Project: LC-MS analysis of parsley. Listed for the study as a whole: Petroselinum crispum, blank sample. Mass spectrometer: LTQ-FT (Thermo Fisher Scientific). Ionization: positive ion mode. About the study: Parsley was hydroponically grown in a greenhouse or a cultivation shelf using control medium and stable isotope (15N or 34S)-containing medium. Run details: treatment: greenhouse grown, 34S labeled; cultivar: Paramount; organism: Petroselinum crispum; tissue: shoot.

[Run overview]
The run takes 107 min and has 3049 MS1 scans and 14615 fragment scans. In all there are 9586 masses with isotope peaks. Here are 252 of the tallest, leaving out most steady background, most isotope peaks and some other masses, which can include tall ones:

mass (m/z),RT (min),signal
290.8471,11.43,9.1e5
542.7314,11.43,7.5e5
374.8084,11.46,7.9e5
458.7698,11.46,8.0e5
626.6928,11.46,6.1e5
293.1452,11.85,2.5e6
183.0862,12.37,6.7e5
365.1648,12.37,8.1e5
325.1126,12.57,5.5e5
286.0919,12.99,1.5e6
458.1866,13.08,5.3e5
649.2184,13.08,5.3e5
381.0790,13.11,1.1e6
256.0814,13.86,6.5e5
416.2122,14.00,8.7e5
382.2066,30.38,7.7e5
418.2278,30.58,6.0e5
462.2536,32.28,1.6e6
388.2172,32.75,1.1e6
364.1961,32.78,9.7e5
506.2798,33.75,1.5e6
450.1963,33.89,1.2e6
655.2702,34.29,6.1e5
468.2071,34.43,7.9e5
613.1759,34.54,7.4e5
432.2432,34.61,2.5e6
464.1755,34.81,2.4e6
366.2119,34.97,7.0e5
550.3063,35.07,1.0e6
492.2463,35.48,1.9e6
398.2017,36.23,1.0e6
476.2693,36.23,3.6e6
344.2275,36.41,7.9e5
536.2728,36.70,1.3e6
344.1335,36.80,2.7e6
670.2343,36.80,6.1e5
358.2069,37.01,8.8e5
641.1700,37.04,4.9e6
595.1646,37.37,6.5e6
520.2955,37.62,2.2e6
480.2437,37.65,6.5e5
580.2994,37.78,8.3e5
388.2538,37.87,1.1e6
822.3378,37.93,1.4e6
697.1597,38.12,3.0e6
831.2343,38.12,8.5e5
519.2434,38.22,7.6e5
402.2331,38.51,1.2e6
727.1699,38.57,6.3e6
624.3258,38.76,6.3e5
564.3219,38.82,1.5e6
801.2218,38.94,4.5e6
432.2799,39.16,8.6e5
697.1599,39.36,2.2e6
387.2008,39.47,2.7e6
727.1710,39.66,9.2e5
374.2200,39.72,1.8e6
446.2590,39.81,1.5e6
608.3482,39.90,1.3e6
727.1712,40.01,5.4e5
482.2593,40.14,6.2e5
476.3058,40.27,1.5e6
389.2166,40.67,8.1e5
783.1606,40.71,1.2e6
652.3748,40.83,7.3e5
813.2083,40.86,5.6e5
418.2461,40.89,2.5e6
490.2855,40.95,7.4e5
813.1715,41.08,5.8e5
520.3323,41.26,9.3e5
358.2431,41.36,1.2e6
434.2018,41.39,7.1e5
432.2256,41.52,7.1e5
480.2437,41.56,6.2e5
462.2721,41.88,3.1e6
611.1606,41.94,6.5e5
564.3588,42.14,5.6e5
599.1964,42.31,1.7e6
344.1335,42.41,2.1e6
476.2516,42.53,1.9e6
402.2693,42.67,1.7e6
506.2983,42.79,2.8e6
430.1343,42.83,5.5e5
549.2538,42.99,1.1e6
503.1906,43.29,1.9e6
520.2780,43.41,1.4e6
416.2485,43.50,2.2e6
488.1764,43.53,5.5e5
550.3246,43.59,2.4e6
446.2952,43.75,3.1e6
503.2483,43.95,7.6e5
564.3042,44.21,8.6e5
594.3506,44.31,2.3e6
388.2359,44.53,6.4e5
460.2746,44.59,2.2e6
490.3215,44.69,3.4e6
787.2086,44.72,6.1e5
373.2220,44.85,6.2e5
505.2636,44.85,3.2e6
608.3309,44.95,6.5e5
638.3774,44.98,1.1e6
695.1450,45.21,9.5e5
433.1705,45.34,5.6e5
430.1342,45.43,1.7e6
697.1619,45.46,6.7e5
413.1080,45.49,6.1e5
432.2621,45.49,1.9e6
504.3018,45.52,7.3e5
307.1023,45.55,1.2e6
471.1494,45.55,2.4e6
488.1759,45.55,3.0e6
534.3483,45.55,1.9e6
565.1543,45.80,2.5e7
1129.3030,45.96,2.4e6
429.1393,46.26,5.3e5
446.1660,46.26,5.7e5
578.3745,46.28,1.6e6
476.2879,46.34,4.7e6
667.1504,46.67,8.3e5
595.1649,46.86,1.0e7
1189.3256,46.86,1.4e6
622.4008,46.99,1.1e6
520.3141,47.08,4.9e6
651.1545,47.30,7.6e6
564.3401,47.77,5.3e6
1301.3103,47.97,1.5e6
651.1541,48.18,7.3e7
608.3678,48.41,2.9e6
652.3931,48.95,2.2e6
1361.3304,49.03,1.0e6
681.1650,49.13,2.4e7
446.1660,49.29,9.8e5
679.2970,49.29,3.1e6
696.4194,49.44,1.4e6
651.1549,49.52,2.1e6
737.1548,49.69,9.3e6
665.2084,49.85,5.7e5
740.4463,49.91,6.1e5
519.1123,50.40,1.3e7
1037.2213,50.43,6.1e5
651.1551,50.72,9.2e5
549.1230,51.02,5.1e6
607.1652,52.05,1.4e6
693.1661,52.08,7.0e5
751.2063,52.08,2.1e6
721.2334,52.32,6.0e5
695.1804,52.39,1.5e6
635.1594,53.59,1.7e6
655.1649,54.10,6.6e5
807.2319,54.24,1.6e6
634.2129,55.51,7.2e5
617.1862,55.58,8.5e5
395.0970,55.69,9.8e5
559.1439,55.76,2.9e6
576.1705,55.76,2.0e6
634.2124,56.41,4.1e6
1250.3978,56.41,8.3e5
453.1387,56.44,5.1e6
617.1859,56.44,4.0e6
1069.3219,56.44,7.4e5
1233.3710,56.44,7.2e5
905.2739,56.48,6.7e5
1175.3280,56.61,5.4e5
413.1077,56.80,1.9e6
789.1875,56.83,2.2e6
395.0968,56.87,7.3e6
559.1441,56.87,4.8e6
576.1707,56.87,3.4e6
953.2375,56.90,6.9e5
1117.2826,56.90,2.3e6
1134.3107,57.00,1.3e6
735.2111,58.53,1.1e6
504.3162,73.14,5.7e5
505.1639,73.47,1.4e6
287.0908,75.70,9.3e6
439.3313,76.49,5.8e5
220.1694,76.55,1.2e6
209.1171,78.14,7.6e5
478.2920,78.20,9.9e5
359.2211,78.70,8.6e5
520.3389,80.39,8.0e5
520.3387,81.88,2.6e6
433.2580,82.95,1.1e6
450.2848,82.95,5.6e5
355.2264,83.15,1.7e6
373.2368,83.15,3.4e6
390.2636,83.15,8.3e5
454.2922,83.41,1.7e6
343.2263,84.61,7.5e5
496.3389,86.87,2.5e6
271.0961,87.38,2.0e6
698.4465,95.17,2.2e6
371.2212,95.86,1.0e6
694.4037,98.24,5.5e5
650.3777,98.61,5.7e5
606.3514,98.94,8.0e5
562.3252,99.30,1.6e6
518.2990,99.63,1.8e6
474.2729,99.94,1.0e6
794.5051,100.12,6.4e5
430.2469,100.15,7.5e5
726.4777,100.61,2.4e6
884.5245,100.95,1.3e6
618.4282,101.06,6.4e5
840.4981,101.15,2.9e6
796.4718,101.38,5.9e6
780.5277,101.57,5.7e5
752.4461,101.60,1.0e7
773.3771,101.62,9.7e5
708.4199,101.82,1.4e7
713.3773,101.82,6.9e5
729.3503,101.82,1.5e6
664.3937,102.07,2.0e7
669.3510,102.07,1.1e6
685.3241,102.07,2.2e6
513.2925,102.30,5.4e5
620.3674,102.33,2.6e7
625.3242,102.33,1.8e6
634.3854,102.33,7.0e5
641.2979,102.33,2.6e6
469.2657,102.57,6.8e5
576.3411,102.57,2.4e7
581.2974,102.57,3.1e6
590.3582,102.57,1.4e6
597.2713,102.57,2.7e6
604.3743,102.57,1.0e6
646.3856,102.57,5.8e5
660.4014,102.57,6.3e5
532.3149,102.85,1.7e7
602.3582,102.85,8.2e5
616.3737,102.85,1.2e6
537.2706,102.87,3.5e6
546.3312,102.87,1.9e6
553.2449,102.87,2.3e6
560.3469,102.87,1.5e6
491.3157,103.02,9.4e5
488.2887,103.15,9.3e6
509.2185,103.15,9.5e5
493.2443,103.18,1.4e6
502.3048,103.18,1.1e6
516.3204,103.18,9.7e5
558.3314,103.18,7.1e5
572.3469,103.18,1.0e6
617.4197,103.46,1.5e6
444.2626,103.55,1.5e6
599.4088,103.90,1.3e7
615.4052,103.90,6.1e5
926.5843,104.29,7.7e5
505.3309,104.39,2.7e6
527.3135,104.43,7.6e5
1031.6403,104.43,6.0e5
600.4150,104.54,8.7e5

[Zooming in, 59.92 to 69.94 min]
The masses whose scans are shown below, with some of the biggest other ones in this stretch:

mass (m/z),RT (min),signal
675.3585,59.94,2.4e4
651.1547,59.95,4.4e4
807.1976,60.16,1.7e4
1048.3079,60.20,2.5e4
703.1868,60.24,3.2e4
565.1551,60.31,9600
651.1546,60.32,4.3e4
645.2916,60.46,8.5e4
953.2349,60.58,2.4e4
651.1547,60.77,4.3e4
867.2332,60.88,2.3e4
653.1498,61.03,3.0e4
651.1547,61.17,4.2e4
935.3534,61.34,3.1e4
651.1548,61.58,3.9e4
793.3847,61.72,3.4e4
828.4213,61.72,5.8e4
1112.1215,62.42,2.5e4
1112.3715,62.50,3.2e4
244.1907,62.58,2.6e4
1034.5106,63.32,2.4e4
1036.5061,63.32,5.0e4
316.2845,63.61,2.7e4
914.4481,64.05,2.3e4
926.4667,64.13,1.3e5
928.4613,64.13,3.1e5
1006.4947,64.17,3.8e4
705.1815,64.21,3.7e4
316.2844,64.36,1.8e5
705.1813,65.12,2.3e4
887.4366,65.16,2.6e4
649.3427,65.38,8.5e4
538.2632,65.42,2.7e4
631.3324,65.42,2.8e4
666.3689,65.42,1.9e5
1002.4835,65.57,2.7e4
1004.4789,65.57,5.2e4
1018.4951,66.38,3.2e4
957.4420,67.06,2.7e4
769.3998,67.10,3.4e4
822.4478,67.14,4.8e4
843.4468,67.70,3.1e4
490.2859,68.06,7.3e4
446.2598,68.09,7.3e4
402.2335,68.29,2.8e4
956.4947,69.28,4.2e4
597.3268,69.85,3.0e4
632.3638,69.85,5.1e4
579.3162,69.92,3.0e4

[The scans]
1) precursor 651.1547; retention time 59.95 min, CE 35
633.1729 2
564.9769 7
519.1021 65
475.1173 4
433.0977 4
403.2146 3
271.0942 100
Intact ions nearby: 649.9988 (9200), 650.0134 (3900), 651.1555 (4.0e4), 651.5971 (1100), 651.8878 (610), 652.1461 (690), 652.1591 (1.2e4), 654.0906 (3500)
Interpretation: The ion is C29H31O17+. This scan alone may not settle the call.

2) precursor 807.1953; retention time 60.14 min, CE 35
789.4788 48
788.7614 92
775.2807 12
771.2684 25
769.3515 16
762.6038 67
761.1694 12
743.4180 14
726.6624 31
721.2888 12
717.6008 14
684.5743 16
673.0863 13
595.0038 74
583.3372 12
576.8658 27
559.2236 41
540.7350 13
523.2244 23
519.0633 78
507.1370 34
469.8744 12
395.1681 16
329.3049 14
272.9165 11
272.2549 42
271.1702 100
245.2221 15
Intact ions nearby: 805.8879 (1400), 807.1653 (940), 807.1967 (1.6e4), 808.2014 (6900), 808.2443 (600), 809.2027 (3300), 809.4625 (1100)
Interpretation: Fragment formulas: 519.0633 C19H19O17+, 395.1681 C18H28NaO8+, 271.1702 C18H23O2+. Ion formula probably C34H40NaO21+. Some main peaks are unassigned, so the spectrum may be mixed.

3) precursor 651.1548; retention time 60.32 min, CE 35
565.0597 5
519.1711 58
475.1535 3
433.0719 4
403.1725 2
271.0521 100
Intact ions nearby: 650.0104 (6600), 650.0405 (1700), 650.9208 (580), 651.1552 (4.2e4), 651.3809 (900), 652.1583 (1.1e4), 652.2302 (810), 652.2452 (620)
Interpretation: The ion is C29H31O17+. This scan alone may not settle the call.

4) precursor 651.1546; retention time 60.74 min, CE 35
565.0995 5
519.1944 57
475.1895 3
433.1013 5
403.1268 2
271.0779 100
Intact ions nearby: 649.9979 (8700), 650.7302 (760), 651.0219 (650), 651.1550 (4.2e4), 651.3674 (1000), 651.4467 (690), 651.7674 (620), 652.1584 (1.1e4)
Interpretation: The ion is C29H31O17+. This scan alone may not settle the call.

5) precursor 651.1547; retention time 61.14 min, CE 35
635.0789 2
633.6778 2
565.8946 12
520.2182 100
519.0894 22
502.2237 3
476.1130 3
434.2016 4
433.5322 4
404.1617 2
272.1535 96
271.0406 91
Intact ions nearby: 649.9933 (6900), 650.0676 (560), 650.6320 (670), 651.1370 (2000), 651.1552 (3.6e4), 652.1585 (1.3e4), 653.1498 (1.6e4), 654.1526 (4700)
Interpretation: The ion is C29H31O17+. This scan alone may not settle the call.

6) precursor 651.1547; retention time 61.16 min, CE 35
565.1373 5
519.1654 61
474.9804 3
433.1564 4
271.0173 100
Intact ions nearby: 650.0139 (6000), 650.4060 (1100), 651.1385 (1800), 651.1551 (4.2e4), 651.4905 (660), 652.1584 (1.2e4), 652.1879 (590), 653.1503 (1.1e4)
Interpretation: The ion is C29H31O17+. This scan alone may not settle the call. Some main peaks are unassigned, so the spectrum may be mixed.

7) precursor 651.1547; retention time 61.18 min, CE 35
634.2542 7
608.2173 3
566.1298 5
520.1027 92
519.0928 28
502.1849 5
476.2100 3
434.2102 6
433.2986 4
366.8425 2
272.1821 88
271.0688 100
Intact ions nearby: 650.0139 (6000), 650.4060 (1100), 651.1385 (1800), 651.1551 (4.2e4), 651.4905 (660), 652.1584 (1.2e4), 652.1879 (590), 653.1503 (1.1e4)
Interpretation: The ion is C29H31O17+. This scan alone may not settle the call. Some main peaks are unassigned, so the spectrum may be mixed.

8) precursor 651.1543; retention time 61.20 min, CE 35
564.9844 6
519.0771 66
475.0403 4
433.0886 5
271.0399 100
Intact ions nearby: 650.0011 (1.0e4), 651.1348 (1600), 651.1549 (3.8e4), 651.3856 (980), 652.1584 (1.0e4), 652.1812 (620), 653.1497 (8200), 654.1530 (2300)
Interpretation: The ion is C29H31O17+. This scan alone may not settle the call.

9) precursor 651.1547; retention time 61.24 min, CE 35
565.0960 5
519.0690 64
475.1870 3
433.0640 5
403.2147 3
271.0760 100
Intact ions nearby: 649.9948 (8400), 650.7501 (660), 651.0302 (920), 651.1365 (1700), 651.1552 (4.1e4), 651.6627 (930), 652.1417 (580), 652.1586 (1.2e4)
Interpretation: The ion is C29H31O17+. This scan alone may not settle the call.

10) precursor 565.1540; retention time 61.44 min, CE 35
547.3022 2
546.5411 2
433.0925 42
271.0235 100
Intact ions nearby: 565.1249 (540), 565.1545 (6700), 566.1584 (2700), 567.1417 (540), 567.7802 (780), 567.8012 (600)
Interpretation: Ion formula probably C26H29O14+.
Ranked candidates for C26H28O14 [M+H]+:
Schaftoside, O=c1cc(-c2ccc(O)cc2)oc2c(C3OCC(O)C(O)C3O)c(O)c(C3OC(CO)C(O)C(O)C3O)c(O)c12 0.15
not listed 0.85

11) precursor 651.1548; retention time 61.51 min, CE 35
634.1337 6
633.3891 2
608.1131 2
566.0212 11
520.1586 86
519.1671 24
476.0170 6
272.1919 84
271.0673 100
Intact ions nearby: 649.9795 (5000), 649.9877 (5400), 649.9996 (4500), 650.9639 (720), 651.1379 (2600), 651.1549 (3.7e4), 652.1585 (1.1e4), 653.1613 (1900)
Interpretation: The ion is C29H31O17+. This scan alone may not settle the call.

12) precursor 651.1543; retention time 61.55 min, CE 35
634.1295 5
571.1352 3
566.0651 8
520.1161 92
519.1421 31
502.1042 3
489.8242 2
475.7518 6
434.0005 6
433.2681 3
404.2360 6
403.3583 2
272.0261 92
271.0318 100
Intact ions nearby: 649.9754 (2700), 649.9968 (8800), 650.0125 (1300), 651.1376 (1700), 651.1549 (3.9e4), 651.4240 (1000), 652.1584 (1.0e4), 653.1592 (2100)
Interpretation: The ion is C29H31O17+. This scan alone may not settle the call.

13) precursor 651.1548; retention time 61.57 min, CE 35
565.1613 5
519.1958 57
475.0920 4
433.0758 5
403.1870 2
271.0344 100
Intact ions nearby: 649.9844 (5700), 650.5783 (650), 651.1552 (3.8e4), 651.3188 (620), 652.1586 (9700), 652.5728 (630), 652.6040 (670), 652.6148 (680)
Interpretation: The ion is C29H31O17+. This scan alone may not settle the call. Some main peaks are unassigned, so the spectrum may be mixed.

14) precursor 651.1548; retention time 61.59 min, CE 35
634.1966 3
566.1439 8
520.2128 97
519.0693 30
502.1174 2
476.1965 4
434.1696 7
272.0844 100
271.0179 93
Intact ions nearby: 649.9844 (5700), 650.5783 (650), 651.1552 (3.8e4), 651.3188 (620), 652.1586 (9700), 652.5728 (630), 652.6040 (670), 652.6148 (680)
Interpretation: The ion is C29H31O17+. This scan alone may not settle the call. Some main peaks are unassigned, so the spectrum may be mixed.

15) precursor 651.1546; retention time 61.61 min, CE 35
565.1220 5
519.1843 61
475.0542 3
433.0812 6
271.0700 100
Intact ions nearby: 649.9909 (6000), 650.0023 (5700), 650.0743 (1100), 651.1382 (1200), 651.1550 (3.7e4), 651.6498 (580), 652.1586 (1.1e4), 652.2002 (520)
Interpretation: The ion is C29H31O17+. This scan alone may not settle the call. Some main peaks are unassigned, so the spectrum may be mixed.

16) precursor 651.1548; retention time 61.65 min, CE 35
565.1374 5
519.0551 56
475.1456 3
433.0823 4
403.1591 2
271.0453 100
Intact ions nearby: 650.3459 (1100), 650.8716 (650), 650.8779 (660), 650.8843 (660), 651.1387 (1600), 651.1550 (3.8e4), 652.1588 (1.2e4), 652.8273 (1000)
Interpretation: The ion is C29H31O17+. This scan alone may not settle the call.

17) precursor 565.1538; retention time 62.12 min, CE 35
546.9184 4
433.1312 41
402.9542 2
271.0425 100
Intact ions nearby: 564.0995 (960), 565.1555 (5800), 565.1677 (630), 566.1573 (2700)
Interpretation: Formula candidates: C24H30NaO14+ 0.35.

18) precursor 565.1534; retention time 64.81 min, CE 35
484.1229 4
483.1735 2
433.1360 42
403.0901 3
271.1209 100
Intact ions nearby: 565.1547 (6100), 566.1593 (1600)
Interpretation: Formula candidates: C20H30N4O13P+ 0.21.

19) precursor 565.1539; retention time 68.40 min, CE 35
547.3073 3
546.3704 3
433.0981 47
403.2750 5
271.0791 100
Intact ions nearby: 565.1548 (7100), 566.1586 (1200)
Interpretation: Formula candidates: C24H30NaO14+ 0.33.

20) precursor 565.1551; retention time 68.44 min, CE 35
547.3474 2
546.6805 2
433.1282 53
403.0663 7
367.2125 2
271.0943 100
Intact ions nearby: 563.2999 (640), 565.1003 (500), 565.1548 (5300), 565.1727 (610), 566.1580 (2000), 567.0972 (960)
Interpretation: Assigned product ions: 433.1282 C25H21O7+, 403.0663 C19H15O10+. Ion formula probably C26H29O14+.

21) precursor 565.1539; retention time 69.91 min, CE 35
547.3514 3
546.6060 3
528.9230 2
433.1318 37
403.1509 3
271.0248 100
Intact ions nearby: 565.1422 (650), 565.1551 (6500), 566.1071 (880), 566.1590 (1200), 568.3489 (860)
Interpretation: Formula candidates: C20H30N4O13P+ 0.16.

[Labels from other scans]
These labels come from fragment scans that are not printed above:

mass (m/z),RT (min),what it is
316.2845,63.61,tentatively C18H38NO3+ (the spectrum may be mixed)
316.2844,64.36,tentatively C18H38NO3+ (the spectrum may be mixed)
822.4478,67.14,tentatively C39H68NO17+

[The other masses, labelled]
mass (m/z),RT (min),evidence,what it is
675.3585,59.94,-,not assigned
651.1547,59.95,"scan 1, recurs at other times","probably C29H31O17+ (perhaps background, or a peak's tail)"
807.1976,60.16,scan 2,tentatively C34H40NaO21+ (the spectrum may be mixed)
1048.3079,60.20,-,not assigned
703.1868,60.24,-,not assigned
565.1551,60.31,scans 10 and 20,tentatively C26H29O14+
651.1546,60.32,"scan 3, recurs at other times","probably C29H31O17+ (perhaps background, or a peak's tail)"
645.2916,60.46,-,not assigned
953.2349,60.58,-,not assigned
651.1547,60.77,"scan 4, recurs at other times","probably C29H31O17+ (perhaps background, or a peak's tail)"
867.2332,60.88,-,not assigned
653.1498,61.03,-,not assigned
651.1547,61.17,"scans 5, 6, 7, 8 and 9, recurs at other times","probably C29H31O17+ (perhaps background, or a peak's tail)"
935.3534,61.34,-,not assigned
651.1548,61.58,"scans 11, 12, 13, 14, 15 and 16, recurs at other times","probably C29H31O17+ (perhaps background, or a peak's tail)"
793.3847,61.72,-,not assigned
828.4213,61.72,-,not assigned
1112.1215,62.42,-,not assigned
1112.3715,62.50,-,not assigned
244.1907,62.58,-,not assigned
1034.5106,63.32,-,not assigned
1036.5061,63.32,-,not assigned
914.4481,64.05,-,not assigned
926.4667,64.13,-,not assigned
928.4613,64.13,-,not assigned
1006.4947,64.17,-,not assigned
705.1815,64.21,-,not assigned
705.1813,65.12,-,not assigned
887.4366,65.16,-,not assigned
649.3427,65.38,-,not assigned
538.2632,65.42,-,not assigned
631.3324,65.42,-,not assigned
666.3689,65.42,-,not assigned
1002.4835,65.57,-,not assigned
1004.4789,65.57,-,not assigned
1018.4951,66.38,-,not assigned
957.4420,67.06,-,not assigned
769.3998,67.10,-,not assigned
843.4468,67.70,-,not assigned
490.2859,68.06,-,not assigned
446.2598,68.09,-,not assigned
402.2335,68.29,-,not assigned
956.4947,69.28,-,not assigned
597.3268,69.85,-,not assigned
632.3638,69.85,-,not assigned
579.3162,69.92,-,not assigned